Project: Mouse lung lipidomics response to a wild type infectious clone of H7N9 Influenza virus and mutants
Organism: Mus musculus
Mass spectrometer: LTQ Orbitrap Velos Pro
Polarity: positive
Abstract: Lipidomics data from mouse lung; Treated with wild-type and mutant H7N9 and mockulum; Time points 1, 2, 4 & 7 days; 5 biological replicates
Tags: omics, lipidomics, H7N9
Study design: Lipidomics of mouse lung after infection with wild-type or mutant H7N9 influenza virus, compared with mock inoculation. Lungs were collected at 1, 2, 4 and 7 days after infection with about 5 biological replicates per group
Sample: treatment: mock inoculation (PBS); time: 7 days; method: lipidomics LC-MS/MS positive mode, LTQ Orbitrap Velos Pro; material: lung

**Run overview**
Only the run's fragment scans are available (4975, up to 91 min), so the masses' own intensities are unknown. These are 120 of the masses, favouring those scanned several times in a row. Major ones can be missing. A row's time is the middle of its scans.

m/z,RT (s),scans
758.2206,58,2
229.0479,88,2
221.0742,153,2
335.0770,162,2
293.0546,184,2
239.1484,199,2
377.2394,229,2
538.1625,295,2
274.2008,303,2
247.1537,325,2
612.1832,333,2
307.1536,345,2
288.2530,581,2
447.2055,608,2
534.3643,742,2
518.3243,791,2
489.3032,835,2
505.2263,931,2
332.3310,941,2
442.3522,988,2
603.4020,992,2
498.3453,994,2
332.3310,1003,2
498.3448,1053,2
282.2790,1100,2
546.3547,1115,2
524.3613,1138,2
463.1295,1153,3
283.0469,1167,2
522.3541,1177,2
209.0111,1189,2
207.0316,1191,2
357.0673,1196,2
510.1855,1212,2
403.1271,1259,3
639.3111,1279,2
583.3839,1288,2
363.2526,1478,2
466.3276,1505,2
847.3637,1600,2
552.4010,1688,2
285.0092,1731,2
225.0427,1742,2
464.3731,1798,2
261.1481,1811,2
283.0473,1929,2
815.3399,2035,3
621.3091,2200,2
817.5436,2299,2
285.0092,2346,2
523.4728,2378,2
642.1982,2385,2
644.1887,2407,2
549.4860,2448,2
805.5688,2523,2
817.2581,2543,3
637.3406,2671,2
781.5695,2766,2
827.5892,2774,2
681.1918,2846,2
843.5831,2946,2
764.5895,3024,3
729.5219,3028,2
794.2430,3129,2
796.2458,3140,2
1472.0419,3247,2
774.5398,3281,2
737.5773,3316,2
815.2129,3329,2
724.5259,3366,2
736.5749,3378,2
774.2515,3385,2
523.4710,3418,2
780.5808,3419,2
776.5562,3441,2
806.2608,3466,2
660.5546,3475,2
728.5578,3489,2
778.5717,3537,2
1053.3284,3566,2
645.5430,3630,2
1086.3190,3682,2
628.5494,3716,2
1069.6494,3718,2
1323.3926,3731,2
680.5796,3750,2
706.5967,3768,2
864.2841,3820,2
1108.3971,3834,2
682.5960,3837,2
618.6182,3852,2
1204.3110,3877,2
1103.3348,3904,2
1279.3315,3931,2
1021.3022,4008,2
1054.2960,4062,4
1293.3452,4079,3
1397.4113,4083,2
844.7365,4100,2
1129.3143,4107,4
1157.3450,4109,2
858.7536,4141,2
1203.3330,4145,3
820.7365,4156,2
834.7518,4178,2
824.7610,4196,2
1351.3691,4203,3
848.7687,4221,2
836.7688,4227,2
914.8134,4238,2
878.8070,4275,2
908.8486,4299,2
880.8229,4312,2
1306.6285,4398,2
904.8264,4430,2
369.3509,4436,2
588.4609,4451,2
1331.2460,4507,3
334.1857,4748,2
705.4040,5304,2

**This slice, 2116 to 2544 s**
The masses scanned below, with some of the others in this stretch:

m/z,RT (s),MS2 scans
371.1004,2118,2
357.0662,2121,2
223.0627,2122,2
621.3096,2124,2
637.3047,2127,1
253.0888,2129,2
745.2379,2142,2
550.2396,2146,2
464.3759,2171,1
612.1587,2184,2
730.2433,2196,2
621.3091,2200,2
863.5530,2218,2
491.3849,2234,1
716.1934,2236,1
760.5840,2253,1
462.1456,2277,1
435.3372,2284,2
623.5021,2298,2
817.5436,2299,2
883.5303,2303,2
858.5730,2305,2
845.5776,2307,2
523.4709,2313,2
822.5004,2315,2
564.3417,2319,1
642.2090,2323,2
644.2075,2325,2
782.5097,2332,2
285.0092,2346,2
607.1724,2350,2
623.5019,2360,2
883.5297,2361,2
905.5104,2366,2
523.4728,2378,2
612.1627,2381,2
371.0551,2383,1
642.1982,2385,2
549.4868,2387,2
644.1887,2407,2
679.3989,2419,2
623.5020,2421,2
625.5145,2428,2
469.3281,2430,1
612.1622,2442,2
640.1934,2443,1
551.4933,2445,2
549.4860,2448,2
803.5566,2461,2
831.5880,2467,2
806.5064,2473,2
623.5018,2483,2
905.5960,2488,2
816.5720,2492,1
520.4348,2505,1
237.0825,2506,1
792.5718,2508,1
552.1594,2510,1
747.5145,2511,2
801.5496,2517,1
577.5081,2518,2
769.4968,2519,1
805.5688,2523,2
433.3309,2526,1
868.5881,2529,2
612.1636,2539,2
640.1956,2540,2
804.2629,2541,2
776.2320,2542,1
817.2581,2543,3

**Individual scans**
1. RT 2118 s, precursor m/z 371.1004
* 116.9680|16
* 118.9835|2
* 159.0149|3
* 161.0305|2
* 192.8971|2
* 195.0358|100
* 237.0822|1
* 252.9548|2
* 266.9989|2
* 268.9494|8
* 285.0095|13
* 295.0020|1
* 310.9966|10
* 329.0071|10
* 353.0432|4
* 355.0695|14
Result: Likely siloxane background ion. A better scan would help confirm this.

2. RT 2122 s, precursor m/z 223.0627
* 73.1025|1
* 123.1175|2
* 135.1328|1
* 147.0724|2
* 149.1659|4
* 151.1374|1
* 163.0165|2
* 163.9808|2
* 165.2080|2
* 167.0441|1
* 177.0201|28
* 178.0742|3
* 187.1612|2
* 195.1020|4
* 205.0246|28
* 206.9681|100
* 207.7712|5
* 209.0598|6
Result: Likely siloxane background ion. A better scan would help confirm this.

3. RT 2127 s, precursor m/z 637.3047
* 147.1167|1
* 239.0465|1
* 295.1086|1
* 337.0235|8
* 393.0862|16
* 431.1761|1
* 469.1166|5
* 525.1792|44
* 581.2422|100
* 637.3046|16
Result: Losses from the precursor: C4H8 to 581.2422. Ranked ion formulas (unconfirmed): C29H49O15+ 0.87. If right, neutral C29H48O15, [M+H]+. Under C29H49O15+: assigned ions: 581.2422 C25H41O15+, 525.1792 C21H33O15+, 469.1166 C17H25O15+, 393.0862 C11H21O15+.

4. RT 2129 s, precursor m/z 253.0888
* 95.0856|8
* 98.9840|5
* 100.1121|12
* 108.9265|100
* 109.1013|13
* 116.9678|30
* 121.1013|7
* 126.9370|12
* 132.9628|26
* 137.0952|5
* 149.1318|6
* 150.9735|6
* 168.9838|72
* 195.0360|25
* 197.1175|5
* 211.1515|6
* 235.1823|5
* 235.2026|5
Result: Low-mass fragments fit 149.1318 C11H17+, 121.1013 C9H13+, 109.1013 C8H13+, 95.0856 C7H11+.

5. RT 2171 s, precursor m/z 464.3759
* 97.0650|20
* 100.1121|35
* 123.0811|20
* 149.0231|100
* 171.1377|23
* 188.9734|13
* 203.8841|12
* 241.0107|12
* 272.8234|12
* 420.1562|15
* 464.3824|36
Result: Low-mass fragments fit 123.0811 C8H11O+, 100.1121 C6H14N+, 97.0650 C6H9O+. Ranked ion formulas (unconfirmed): C25H54NO4S+ 0.23.

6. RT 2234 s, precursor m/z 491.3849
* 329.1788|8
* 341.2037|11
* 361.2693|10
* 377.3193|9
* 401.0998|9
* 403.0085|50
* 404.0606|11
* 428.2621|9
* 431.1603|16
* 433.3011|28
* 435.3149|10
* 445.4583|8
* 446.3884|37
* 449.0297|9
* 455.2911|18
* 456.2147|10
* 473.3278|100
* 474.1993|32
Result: Tentative composition C29H51N2O4+. A better scan would help confirm this. Some main peaks are unassigned, so the spectrum may be mixed.

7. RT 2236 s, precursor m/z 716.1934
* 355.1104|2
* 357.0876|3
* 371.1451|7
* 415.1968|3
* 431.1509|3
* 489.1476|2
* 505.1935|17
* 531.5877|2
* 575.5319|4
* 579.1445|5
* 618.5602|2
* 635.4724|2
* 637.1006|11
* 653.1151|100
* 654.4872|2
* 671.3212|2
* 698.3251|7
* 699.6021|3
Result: Ranked ion formulas (unconfirmed): C35H35NNaO14+ 0.22.

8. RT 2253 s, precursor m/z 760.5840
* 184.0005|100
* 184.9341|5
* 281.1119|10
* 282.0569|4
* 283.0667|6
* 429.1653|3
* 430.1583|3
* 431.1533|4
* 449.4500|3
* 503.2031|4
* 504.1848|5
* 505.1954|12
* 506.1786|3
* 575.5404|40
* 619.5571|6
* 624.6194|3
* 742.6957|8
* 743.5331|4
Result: Likely the lipid PE 37:1 (C42H82NO8P, [M+H]+).
Fragment ions: 184.0005 C3H7NO6P+; 575.5404 C38H71O3+ loss of C4H12NO5P

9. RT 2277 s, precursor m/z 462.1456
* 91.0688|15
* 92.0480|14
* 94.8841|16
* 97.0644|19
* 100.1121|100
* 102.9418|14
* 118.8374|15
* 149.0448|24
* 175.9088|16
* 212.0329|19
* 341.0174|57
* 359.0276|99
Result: Likely siloxane background ion.

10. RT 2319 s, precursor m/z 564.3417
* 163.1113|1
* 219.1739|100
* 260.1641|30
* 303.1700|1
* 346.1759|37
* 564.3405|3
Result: Ranked ion formulas (unconfirmed): C33H46N3O5+ 0.45.

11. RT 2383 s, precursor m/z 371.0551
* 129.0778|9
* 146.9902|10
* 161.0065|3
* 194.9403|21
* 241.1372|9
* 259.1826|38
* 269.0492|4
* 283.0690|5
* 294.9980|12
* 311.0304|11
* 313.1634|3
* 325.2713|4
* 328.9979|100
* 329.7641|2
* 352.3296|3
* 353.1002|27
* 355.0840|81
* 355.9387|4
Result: Likely metal adduct ion. A better scan would help confirm this.

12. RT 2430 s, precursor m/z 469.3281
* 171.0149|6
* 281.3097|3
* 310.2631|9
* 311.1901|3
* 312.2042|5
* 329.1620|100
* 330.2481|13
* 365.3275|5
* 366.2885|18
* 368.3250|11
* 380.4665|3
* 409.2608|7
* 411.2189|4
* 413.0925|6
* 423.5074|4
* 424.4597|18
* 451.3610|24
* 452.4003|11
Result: Tentative composition C28H46NaO4+. Another ion of the same compound would help confirm this.

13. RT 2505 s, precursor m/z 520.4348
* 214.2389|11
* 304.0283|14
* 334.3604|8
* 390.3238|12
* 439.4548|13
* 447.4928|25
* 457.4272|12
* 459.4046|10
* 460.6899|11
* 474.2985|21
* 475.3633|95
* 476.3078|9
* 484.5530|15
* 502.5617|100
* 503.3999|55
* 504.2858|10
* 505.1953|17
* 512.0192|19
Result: Tentative composition C32H58NO4+. A better scan would help confirm this. Some main peaks are unassigned, so the spectrum may be mixed.

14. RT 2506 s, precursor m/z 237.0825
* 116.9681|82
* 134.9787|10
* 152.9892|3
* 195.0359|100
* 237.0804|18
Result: Likely inorganic or metal-containing ion.

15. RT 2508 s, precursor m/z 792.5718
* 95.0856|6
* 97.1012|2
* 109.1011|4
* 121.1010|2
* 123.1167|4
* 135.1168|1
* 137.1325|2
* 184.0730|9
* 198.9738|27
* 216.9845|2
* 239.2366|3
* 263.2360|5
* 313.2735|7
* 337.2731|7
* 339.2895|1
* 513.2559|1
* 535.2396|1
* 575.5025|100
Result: Tentative composition C42H83NO10P+.
Fragment ions: 95.0856 C7H11+; 109.1011 C8H13+; 184.0730 C5H15NO4P+; 263.2360 C18H31O+; 313.2735 C19H37O3+; 337.2731 C21H37O3+; 575.5025 C37H67O4+

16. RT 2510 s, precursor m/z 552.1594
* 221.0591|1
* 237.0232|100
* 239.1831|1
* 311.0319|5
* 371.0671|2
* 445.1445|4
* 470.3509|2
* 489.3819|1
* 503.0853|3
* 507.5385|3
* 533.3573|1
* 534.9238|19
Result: No confident match or formula.

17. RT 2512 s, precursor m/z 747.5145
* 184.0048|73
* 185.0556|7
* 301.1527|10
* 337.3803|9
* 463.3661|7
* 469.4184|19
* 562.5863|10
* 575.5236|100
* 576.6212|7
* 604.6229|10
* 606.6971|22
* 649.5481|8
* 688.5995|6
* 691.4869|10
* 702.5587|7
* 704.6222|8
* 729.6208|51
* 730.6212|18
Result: Tentative composition C40H76O10P+. A better scan would help confirm this.

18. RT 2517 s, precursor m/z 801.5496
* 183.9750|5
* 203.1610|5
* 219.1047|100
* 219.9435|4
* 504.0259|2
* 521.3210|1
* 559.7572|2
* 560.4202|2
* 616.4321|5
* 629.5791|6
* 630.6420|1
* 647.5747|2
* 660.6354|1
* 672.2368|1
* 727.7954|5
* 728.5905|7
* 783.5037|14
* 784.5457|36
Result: Tentative composition C48H73N4O6+. Another ion of the same compound would help confirm this.
Fragment ions: 219.1047 C16H13N+•; 616.4321 C35H58N3O6+ loss of C13H15N

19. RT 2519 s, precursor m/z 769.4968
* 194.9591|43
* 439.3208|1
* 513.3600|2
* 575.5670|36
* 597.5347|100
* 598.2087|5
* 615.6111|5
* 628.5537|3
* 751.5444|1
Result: Tentative composition C40H75NaO10P+. Another ion of the same compound would help confirm this.

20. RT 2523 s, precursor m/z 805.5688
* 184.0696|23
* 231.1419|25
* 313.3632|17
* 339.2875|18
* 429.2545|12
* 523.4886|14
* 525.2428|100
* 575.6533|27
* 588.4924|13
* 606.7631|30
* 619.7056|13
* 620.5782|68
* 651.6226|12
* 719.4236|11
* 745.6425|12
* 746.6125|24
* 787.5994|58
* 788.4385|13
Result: Tentative composition C42H82N2O10P+. Some main peaks are unassigned, so the spectrum may be mixed.

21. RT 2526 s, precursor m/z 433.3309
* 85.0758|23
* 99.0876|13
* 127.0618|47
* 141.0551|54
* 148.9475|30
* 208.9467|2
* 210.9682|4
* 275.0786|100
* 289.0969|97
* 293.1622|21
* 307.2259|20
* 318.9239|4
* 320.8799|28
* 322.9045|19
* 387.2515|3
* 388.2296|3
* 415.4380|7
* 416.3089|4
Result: Low-mass fragments fit 141.0551 C7H9O3+, 85.0758 C4H9N2+.

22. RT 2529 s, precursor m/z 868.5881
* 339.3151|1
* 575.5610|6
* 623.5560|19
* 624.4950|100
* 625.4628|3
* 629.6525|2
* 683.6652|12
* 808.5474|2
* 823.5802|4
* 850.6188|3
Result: Tentatively the lipid PS 41:6 (C47H80NO10P, [M+NH4]+). What was isolated is the M+1 isotope of that ion.

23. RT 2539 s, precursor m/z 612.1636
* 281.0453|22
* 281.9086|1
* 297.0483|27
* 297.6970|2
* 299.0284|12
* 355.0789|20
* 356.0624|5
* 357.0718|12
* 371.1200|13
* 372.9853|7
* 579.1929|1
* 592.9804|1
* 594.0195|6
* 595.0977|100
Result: Likely siloxane background ion. A better scan would help confirm this.

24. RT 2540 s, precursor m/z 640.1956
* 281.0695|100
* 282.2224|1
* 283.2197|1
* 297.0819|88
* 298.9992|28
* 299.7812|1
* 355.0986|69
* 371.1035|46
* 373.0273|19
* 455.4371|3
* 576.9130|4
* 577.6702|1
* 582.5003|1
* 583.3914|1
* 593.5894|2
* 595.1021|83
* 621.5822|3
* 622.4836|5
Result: Likely siloxane background ion. A better scan would help confirm this.

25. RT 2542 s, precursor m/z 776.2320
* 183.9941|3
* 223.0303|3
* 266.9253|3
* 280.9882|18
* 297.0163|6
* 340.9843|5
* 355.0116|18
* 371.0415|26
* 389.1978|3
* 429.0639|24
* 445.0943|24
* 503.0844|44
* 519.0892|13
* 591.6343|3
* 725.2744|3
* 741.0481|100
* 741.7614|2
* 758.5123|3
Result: Likely siloxane background ion. A better scan would help confirm this.

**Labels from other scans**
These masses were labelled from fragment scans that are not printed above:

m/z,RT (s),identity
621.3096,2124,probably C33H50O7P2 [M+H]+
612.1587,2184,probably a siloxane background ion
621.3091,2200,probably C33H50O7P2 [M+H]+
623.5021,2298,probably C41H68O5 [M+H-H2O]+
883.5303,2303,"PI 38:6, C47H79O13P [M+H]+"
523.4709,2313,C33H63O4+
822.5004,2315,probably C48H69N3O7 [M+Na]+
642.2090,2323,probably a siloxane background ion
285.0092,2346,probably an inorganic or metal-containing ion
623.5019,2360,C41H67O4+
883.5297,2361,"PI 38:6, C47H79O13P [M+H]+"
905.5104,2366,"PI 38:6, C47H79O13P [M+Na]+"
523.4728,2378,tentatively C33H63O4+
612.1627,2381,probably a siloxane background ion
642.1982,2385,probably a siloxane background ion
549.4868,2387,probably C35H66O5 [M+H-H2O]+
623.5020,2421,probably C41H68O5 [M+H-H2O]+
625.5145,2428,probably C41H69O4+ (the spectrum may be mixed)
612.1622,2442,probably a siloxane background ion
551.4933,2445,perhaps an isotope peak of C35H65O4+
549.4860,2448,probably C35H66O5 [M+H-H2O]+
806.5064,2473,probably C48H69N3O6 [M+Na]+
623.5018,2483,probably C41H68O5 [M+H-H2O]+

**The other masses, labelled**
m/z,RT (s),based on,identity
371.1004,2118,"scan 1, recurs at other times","probably a siloxane background ion (perhaps background, or a peak's tail)"
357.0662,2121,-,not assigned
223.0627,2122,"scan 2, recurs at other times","probably a siloxane background ion (perhaps background, or a peak's tail)"
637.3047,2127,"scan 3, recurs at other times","not assigned (perhaps background, or a peak's tail)"
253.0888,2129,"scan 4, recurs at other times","not assigned (perhaps background, or a peak's tail)"
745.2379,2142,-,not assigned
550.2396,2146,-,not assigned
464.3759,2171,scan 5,not assigned
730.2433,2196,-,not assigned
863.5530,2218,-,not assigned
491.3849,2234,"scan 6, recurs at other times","tentatively C29H51N2O4+ (the spectrum may be mixed) (perhaps background, or a peak's tail)"
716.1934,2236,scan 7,not assigned
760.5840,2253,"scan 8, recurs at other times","likely PE 37:1, C42H82NO8P [M+H]+ (perhaps background, or a peak's tail)"
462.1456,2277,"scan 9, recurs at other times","probably a siloxane background ion (perhaps background, or a peak's tail)"
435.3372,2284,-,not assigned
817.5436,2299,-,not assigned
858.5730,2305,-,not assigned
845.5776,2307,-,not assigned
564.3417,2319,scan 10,not assigned
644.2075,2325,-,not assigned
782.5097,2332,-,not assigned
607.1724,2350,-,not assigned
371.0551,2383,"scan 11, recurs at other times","probably a metal adduct ion (perhaps background, or a peak's tail)"
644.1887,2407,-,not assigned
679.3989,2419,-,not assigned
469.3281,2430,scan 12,tentatively C28H46NaO4+
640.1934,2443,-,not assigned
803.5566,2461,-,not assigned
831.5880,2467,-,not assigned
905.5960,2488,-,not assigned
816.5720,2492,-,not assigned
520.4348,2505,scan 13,tentatively C32H58NO4+ (the spectrum may be mixed)
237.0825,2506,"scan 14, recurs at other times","probably an inorganic or metal-containing ion (perhaps background, or a peak's tail)"
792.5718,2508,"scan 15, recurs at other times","tentatively C42H83NO10P+ (perhaps background, or a peak's tail)"
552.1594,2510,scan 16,not assigned
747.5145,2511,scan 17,tentatively C40H76O10P+
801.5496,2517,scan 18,tentatively C48H73N4O6+
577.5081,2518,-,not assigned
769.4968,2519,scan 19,tentatively C40H75NaO10P+
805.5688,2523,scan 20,tentatively C42H82N2O10P+ (the spectrum may be mixed)
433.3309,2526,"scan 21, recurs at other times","not assigned (perhaps background, or a peak's tail)"
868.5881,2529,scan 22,perhaps an isotope peak of C47H84N2O10P+
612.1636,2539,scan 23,probably a siloxane background ion
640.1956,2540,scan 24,probably a siloxane background ion
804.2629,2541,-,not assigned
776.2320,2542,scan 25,probably a siloxane background ion
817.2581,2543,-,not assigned